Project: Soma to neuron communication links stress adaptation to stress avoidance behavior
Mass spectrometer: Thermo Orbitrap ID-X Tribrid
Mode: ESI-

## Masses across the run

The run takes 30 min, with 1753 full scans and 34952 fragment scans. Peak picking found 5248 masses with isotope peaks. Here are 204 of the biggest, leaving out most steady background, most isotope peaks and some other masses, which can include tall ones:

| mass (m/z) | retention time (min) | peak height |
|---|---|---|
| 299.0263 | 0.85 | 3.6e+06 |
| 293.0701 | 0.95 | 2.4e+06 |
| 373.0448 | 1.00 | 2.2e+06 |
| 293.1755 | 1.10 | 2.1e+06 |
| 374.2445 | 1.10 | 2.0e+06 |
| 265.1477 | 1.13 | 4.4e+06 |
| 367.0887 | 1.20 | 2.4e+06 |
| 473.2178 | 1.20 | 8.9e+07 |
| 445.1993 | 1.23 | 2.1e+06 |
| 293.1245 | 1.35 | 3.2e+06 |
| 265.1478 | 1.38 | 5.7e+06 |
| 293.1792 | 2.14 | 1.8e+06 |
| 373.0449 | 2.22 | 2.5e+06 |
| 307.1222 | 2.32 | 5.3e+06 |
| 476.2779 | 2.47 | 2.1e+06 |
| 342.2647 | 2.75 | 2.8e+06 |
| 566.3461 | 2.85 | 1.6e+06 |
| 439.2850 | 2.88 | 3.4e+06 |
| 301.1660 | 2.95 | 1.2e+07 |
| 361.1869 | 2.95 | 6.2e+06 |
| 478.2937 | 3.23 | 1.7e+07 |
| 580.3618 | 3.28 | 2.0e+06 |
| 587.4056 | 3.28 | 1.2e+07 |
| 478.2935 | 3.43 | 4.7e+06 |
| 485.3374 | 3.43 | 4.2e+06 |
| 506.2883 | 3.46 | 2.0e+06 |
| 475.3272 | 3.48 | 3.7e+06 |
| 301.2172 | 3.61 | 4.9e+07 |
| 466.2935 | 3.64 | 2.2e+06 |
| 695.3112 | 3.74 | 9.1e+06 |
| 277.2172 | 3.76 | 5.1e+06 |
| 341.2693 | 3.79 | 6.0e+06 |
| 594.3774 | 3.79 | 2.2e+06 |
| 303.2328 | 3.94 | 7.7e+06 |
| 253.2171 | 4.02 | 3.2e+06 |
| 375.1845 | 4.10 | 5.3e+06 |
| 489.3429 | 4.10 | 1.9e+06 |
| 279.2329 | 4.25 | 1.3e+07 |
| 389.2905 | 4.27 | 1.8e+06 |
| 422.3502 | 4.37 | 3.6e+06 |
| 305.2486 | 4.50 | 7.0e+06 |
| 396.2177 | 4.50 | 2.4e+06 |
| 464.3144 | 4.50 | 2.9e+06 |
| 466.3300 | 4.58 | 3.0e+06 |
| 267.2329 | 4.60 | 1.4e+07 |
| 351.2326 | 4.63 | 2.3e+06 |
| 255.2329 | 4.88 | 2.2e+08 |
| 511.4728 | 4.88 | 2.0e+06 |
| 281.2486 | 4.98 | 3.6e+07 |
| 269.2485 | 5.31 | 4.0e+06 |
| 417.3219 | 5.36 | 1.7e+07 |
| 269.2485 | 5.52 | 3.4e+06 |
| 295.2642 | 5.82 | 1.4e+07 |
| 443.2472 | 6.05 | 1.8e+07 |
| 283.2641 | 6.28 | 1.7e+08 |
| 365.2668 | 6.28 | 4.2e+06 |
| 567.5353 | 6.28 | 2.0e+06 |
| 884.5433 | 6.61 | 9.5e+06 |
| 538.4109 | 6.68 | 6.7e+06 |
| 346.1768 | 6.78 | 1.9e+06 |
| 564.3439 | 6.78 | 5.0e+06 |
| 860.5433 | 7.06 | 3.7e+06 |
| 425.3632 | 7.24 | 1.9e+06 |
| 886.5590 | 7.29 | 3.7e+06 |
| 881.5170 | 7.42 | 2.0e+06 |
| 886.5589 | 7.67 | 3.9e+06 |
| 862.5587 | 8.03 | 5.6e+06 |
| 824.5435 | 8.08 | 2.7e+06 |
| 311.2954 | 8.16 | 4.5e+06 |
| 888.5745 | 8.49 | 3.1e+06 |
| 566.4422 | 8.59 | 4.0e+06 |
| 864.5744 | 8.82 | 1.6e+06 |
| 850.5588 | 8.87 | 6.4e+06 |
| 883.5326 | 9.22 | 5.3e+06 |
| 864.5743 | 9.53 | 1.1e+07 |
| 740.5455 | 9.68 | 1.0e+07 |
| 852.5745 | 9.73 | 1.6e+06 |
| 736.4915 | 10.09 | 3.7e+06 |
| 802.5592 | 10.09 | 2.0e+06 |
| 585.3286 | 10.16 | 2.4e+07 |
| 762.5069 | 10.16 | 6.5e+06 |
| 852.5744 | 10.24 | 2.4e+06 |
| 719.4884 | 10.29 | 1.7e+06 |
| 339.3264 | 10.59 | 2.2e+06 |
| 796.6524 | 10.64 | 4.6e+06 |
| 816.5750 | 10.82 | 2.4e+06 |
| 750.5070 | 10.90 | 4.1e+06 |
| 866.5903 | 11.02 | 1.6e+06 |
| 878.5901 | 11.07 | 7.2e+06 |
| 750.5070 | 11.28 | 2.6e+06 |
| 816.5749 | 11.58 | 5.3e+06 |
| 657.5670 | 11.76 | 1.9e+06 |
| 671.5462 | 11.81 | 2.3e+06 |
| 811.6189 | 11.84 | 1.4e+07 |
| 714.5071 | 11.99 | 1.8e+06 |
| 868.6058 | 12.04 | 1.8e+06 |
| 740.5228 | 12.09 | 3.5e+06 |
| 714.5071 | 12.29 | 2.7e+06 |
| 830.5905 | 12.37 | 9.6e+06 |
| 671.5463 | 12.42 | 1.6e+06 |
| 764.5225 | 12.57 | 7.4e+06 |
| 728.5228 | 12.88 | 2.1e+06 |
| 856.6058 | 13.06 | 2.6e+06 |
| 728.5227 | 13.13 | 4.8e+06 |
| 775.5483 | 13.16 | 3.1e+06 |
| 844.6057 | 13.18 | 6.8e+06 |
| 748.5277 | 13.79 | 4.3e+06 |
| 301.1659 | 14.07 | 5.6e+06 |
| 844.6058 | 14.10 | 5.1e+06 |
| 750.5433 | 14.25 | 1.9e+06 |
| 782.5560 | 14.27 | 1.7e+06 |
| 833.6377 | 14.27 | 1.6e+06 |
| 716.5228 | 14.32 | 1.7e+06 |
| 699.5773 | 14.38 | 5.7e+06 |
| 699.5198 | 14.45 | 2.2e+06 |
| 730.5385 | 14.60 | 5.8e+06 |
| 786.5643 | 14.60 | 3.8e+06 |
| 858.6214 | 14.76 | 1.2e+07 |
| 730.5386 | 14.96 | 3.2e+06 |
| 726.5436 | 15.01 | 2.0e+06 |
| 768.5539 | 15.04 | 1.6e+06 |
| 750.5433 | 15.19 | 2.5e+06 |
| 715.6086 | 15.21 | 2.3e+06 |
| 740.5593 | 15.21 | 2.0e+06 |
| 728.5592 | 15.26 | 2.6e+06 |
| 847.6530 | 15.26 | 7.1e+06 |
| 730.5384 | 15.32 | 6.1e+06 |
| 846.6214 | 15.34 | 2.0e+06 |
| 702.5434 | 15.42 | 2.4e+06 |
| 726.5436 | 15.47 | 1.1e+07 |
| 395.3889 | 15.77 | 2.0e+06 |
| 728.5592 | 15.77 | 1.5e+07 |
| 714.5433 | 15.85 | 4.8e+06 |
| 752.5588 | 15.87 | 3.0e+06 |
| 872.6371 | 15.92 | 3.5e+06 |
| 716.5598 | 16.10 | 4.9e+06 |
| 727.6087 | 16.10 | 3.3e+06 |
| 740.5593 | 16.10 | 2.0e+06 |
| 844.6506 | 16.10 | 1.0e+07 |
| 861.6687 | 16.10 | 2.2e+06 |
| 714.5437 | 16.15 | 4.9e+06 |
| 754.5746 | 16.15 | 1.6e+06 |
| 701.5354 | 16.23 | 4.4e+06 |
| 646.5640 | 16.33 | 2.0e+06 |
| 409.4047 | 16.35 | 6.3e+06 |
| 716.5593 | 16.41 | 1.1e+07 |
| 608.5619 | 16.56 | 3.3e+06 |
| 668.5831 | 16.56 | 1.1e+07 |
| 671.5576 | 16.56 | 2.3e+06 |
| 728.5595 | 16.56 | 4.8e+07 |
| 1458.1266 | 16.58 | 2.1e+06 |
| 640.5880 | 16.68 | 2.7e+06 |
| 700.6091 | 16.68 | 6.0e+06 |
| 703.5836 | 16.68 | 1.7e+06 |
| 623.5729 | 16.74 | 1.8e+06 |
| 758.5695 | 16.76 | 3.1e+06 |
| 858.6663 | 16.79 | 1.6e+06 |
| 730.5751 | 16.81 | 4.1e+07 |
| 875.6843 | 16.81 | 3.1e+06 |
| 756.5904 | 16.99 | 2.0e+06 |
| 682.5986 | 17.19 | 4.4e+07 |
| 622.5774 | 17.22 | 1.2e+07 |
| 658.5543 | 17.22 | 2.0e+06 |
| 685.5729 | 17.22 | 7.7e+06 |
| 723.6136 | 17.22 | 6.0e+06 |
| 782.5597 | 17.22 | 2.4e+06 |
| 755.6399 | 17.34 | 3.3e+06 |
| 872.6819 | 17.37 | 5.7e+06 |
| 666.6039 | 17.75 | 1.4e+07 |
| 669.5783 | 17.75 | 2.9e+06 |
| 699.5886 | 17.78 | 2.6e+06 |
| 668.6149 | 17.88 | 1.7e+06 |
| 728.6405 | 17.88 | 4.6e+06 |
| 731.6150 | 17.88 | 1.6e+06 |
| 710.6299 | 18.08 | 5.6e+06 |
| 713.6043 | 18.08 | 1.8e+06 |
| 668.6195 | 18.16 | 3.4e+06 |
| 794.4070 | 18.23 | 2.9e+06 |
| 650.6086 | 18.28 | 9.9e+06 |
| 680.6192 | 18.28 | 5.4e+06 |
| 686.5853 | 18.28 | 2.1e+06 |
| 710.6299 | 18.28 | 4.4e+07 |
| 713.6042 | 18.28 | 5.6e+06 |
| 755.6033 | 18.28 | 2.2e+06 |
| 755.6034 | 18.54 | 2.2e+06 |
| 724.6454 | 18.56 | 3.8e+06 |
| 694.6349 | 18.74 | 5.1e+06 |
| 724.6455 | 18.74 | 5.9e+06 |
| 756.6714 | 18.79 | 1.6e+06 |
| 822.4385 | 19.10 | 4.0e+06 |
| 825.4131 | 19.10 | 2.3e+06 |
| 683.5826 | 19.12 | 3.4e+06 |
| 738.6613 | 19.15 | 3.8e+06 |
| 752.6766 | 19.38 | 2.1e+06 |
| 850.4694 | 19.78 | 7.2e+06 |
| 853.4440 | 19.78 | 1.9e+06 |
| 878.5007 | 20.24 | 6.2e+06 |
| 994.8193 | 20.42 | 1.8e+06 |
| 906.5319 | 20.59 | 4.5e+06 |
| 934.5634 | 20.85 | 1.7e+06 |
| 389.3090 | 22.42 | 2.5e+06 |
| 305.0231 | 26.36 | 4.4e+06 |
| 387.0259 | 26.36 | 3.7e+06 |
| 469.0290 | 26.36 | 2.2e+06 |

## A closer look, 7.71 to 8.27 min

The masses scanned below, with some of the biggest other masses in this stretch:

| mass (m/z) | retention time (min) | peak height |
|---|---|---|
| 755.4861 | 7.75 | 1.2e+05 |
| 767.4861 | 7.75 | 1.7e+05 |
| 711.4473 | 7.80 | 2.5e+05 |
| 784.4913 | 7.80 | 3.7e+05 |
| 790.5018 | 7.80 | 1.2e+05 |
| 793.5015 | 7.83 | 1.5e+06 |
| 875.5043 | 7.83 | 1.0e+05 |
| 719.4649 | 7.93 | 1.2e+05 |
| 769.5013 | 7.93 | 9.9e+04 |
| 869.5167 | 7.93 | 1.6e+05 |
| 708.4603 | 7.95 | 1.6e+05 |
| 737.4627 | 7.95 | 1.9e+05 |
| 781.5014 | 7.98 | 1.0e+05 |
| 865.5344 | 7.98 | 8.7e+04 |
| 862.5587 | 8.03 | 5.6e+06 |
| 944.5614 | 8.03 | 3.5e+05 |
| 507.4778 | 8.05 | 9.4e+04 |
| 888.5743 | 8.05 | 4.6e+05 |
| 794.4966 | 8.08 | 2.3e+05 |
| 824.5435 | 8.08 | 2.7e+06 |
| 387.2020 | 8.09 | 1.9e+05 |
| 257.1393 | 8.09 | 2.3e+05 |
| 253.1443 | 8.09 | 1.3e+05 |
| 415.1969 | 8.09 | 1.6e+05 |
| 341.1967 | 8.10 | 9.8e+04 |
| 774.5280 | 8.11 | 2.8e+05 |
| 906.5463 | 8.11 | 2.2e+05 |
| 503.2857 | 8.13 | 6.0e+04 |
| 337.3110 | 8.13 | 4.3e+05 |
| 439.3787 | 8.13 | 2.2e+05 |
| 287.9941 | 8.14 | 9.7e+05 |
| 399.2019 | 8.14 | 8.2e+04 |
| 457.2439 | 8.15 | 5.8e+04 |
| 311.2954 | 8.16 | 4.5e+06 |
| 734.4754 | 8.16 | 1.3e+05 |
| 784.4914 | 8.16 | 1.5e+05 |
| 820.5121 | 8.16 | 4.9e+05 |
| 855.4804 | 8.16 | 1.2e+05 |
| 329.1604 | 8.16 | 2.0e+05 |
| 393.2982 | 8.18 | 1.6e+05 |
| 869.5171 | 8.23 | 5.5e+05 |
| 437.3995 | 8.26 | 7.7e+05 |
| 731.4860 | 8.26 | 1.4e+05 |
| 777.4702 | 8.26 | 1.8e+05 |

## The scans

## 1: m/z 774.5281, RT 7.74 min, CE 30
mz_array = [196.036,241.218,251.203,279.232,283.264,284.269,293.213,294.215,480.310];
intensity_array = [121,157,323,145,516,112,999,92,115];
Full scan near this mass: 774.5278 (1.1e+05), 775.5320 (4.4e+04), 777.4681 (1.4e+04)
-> The ion is C41H77NO10P-. Likely class: Glycerophospholipids.
Annotated peaks:
480.310 C23H47NO7P-
293.213 C18H29O3-
283.264 C18H35O2-
279.232 C18H31O2-
241.218 C15H29O2-

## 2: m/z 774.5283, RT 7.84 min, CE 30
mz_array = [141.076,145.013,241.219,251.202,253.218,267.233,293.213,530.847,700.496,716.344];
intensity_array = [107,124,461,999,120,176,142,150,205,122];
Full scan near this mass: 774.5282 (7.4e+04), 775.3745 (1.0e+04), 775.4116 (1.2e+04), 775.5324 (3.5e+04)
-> [M+CH3COO]- of PC 15:0_16:2, C39H74NO8P (rule-based lipid annotation). Chain lengths come from the fragments; sn-positions and double-bond positions are open.
Annotated peaks:
293.213 C18H29O3-
267.233 C17H31O2-
253.218 C16H29O2-
251.202 C16H27O2-

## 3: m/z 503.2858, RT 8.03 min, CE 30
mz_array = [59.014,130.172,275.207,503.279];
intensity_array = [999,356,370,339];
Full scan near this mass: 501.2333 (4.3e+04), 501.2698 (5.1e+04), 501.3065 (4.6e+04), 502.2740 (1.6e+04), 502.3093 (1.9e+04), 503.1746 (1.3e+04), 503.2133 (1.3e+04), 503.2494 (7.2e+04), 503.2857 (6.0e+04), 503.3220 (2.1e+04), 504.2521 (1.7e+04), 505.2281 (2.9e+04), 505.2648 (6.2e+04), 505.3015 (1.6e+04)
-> The ion is C25H43O10-. This ion alone may not settle the call.
Annotated peaks:
59.014 C2H3O2-

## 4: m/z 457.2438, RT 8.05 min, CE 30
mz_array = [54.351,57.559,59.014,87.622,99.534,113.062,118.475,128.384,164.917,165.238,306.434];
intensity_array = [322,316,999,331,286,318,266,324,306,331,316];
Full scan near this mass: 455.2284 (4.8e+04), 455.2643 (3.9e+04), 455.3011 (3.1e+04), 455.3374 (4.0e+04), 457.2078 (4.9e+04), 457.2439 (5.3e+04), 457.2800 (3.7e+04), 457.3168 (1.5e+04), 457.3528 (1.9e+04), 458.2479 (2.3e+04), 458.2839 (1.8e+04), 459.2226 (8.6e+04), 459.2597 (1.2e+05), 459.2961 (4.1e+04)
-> Best ion formula, uncertain: C23H37O9-. Some main peaks are unassigned, so the spectrum may be mixed. The spectrum may be mixed.

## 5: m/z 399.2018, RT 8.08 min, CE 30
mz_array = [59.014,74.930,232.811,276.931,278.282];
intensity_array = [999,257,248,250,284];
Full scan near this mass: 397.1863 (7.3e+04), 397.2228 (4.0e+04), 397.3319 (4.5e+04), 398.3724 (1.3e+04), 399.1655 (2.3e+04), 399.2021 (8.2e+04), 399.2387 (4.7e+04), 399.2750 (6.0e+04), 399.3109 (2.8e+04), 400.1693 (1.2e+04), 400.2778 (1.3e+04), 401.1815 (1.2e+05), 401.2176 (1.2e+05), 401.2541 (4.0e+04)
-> Best ion formula, uncertain: C20H31O8-. Some main peaks are unassigned, so the spectrum may be mixed. The spectrum may be mixed.

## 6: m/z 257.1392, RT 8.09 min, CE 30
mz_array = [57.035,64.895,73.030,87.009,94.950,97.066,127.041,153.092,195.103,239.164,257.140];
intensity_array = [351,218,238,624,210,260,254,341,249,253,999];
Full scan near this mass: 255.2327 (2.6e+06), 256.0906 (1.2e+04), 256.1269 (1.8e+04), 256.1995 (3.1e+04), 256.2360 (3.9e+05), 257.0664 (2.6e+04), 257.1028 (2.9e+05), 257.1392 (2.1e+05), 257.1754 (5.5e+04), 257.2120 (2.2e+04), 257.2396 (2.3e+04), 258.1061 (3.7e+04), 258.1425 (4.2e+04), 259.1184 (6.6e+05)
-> Best ion formula, uncertain: C13H21O5-. The spectrum may be mixed.
Annotated peaks:
257.140 C13H21O5- precursor
195.103 C11H15O3- (C2H6O2 lost)
153.092 C9H13O2- (C4H8O3 lost)
127.041 C6H7O3- (C7H14O2 lost)
97.066 C6H9O- (C7H12O4 lost)
87.009 C3H3O3- (C10H18O2 lost)
73.030 C3H5O2- (C10H16O3 lost)
57.035 C3H5O-
Candidates for C13H22O5 [M-H]-, with the chance of each:
CC1=CC(=O)CC(C)(C)C1(O)C(O)C(O)C(C)O (0.08)
5-[(3-methoxycyclohexyl)oxymethyl]oxolane-2-carboxylic acid, COC1CCCC(OCC2CCC(C(=O)O)O2)C1 (0.05)
other (0.87)

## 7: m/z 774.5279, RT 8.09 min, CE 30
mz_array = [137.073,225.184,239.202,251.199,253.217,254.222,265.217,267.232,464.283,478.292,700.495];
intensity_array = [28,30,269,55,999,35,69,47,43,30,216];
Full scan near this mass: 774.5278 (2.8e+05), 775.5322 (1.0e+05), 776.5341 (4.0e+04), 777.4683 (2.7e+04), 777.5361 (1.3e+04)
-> Lipid: PC 15:1_16:1 (C39H74NO8P, [M+CH3COO]-). Double-bond positions are not determined.
Annotated peaks:
265.217 C17H29O2-
253.217 C16H29O2-
239.202 C15H27O2-

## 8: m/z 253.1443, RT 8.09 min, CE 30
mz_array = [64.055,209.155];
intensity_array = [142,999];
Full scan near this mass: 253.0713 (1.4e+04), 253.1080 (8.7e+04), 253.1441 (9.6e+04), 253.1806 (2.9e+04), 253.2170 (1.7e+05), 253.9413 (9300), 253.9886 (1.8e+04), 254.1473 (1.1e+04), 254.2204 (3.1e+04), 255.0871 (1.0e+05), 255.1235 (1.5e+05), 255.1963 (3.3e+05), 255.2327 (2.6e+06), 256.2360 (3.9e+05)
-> Likely formula C14H22O4 ([M-H]-, ion C14H21O4-). This scan alone may not settle the call. The spectrum may be mixed.
Annotated peaks:
209.155 C13H21O2- (CO2 lost)
Candidates for C14H22O4 [M-H]-, with the chance of each:
C=C1C(=O)OC(CCCCCCCC)C1C(=O)O (0.23)
4-methyl-2-octyl-5-oxo-2H-furan-3-carboxylic acid, CCCCCCCCC1OC(=O)C(C)=C1C(=O)O (0.03)
other (0.74)

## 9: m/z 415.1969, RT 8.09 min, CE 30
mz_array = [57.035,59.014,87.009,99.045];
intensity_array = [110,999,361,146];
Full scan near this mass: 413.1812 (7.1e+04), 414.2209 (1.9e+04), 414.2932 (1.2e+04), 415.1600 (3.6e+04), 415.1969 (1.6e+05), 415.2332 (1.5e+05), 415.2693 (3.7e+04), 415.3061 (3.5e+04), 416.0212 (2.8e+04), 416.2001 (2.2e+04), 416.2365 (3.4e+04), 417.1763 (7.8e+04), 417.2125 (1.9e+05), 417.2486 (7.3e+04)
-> The ion is C20H31O9-.
Annotated peaks:
99.045 C5H7O2-
87.009 C3H3O3-
59.014 C2H3O2-
57.035 C3H5O-

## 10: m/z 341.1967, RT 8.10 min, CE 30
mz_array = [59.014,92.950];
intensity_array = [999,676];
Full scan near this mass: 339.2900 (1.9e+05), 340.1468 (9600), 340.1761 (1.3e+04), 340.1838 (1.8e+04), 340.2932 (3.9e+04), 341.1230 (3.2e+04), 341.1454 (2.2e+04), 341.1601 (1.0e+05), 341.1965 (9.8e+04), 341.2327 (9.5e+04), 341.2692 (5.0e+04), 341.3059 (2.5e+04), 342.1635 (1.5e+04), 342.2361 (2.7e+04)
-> The ion is C18H29O6-. This scan alone may not settle the call. The spectrum may be mixed.
Annotated peaks:
59.014 C2H3O2-

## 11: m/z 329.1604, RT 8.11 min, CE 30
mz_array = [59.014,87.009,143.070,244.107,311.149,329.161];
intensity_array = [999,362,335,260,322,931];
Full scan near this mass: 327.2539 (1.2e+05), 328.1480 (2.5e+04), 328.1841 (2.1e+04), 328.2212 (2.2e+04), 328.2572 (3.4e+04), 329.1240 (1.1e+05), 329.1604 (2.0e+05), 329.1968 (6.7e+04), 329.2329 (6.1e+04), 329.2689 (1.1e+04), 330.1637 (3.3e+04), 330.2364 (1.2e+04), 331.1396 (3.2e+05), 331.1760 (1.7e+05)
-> Best ion formula, uncertain: C16H25O7-. The spectrum may be mixed.
Annotated peaks:
329.161 C16H25O7- precursor
311.149 C16H23O6- (H2O lost)
143.070 C7H11O3- (C9H14O4 lost)
87.009 C3H3O3-
59.014 C2H3O2-

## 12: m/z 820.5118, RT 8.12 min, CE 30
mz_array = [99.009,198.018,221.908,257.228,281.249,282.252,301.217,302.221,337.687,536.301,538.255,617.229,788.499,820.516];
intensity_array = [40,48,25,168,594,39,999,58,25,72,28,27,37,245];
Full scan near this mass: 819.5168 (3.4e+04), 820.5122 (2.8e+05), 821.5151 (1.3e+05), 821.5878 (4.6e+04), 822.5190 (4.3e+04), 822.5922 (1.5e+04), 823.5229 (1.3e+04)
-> Likely formula C45H76NO10P ([M-H]-, ion C45H75NO10P-). Likely class: Glycerophospholipids.
Annotated peaks:
820.516 C45H75NO10P- precursor
301.217 C20H29O2-
281.249 C18H33O2-
257.228 C19H29-
198.018 C4H9NO6P-
99.009 C4H3O3-

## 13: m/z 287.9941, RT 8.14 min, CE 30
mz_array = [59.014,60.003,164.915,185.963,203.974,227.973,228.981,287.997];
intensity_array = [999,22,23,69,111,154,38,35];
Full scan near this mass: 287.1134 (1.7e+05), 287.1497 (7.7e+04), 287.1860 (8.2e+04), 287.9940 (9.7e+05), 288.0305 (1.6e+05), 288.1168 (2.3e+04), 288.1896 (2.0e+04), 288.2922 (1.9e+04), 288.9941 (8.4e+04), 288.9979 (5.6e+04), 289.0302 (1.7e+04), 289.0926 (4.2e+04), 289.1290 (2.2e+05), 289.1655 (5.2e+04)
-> Ranked ion formulas (unconfirmed): C8H8N3O5P2-, score 0.68. If right, neutral C8H9N3O5P2, [M-H]-. Under C8H8N3O5P2-: assigned product ions: 227.973 C6H4N3O3P2-, 203.974 C4H4N3O3P2-, 59.014 C2H3O2-. Neutral losses: C2H4O2 to 227.973.

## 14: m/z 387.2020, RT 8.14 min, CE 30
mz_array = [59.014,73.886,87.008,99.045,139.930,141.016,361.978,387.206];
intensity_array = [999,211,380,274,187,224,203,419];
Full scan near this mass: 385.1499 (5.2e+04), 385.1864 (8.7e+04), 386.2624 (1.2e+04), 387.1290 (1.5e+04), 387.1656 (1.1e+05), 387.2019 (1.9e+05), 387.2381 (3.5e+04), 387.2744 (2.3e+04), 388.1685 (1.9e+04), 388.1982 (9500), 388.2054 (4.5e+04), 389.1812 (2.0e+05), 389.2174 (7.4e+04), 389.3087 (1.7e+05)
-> Best ion formula, uncertain: C19H31O8-.
Annotated peaks:
387.206 C19H31O8- precursor
99.045 C5H7O2-
87.008 C3H3O3-
59.014 C2H3O2-

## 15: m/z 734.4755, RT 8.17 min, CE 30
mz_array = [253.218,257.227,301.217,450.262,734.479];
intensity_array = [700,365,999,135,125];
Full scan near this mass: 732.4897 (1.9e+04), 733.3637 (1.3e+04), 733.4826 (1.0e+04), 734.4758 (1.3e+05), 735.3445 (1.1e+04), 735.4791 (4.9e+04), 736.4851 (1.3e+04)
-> Likely formula C41H70NO8P ([M-H]-, ion C41H69NO8P-). Likely class: Glycerophospholipids.
Annotated peaks:
734.479 C41H69NO8P- precursor
450.262 C21H41NO7P-
301.217 C20H29O2-
257.227 C19H29-
253.218 C16H29O2-

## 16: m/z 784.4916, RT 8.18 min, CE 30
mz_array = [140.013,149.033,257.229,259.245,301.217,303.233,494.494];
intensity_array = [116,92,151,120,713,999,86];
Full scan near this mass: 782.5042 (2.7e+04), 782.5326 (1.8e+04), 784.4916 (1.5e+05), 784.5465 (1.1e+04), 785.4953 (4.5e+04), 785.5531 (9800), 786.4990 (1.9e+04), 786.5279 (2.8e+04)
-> [M-H]- of PE 20:4_20:5, C45H72NO8P (rule-based lipid annotation).
Annotated peaks:
494.494 C32H64NO2-
303.233 C20H31O2-
301.217 C20H29O2-
140.013 C2H7NO4P-

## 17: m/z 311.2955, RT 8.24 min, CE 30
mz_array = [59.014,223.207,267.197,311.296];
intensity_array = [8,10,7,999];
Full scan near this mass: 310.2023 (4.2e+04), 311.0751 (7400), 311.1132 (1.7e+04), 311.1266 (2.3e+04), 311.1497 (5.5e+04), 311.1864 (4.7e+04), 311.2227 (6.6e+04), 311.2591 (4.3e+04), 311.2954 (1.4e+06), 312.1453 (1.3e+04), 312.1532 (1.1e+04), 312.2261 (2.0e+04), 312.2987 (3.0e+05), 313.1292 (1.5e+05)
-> Likely formula C20H40O2 ([M-H]-, ion C20H39O2-).
Annotated peaks:
311.296 C20H39O2- precursor
223.207 C15H27O- (C5H12O lost)
59.014 C2H3O2-
Candidates for C20H40O2 [M-H]-, with the chance of each:
phytanate, CC(C)CCCC(C)CCCC(C)CCCC(C)CC(=O)O (0.11)
Octadecyl acetate, CCCCCCCCCCCCCCCCCCOC(C)=O (0.06)
2,6,10,14-tetramethylhexadecanoic acid, CCC(C)CCCC(C)CCCC(C)CCCC(C)C(=O)O (0.06)
other (0.77)

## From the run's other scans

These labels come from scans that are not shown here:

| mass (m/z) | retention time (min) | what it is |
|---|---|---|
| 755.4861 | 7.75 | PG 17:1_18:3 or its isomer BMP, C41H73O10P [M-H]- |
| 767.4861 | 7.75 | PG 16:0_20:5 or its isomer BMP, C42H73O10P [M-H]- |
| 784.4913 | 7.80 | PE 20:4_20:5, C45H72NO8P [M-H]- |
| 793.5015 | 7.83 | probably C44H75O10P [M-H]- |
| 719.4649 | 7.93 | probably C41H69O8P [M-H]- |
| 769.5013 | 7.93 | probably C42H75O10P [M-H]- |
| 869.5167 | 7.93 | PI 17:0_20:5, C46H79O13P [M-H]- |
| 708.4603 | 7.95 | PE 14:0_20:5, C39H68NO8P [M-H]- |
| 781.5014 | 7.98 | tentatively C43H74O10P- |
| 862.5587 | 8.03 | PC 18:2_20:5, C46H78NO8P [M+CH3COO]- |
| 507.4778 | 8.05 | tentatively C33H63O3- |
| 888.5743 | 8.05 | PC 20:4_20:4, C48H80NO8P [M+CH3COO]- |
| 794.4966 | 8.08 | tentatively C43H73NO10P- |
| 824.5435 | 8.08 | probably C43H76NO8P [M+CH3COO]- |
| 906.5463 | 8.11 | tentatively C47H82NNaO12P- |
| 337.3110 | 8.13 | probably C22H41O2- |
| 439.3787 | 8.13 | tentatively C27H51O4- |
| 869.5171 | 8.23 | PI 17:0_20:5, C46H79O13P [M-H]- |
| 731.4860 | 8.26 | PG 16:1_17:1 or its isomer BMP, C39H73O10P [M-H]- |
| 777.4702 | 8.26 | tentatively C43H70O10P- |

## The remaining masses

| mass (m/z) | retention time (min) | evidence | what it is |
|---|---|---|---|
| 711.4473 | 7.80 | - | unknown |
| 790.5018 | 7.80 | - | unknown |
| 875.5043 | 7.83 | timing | probably [M-H+CH3COONa]- of the molecule that gives 793.5015 (C44H75O10P) |
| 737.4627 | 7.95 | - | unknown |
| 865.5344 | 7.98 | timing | probably [M+NO3]- of the molecule that gives 862.5587 (PC 18:2_20:5) |
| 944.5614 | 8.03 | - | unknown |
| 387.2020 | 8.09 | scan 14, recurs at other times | tentatively C19H31O8- (perhaps background, or a peak's tail) |
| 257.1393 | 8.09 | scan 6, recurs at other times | tentatively C13H21O5- (the spectrum may be mixed) (perhaps background, or a peak's tail) |
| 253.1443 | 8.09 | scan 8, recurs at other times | probably C14H22O4 [M-H]- (the spectrum may be mixed) (perhaps background, or a peak's tail) |
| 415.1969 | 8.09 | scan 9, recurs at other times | C20H31O9- (perhaps background, or a peak's tail) |
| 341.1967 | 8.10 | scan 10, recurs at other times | probably C18H29O6- (the spectrum may be mixed) (perhaps background, or a peak's tail) |
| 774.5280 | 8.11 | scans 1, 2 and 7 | PC 15:0_16:2, C39H74NO8P [M+CH3COO]- |
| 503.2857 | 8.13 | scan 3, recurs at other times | probably C25H43O10- (perhaps background, or a peak's tail) |
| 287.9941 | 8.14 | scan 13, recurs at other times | unknown (perhaps background, or a peak's tail) |
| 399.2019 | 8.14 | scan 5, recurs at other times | tentatively C20H31O8- (the spectrum may be mixed) (perhaps background, or a peak's tail) |
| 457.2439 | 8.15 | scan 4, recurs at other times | tentatively C23H37O9- (the spectrum may be mixed) (perhaps background, or a peak's tail) |
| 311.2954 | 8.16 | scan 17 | probably C20H40O2 [M-H]- |
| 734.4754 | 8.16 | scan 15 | probably C41H70NO8P [M-H]- |
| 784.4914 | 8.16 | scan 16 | PE 20:4_20:5, C45H72NO8P [M-H]- |
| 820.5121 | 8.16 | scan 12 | probably C45H76NO10P [M-H]- |
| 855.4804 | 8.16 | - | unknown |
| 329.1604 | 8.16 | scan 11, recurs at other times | tentatively C16H25O7- (the spectrum may be mixed) (perhaps background, or a peak's tail) |
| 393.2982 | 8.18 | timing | probably [M-H+CH3COONa]- of the molecule that gives 311.2954 (C20H40O2) |
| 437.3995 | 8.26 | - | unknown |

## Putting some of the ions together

- At 7.83 min, 2 masses probably come from one molecule, C44H75O10P: 793.5015 [M-H]- and 875.5043 [M-H+CH3COONa]-.
- At 8.03 min, 2 masses probably come from one molecule, PC 18:2_20:5 (C46H78NO8P): 862.5587 [M+CH3COO]- and 865.5344 [M+NO3]-.
- At 8.16 min, 2 masses probably come from one molecule, C20H40O2: 311.2954 [M-H]- and 393.2982 [M-H+CH3COONa]-.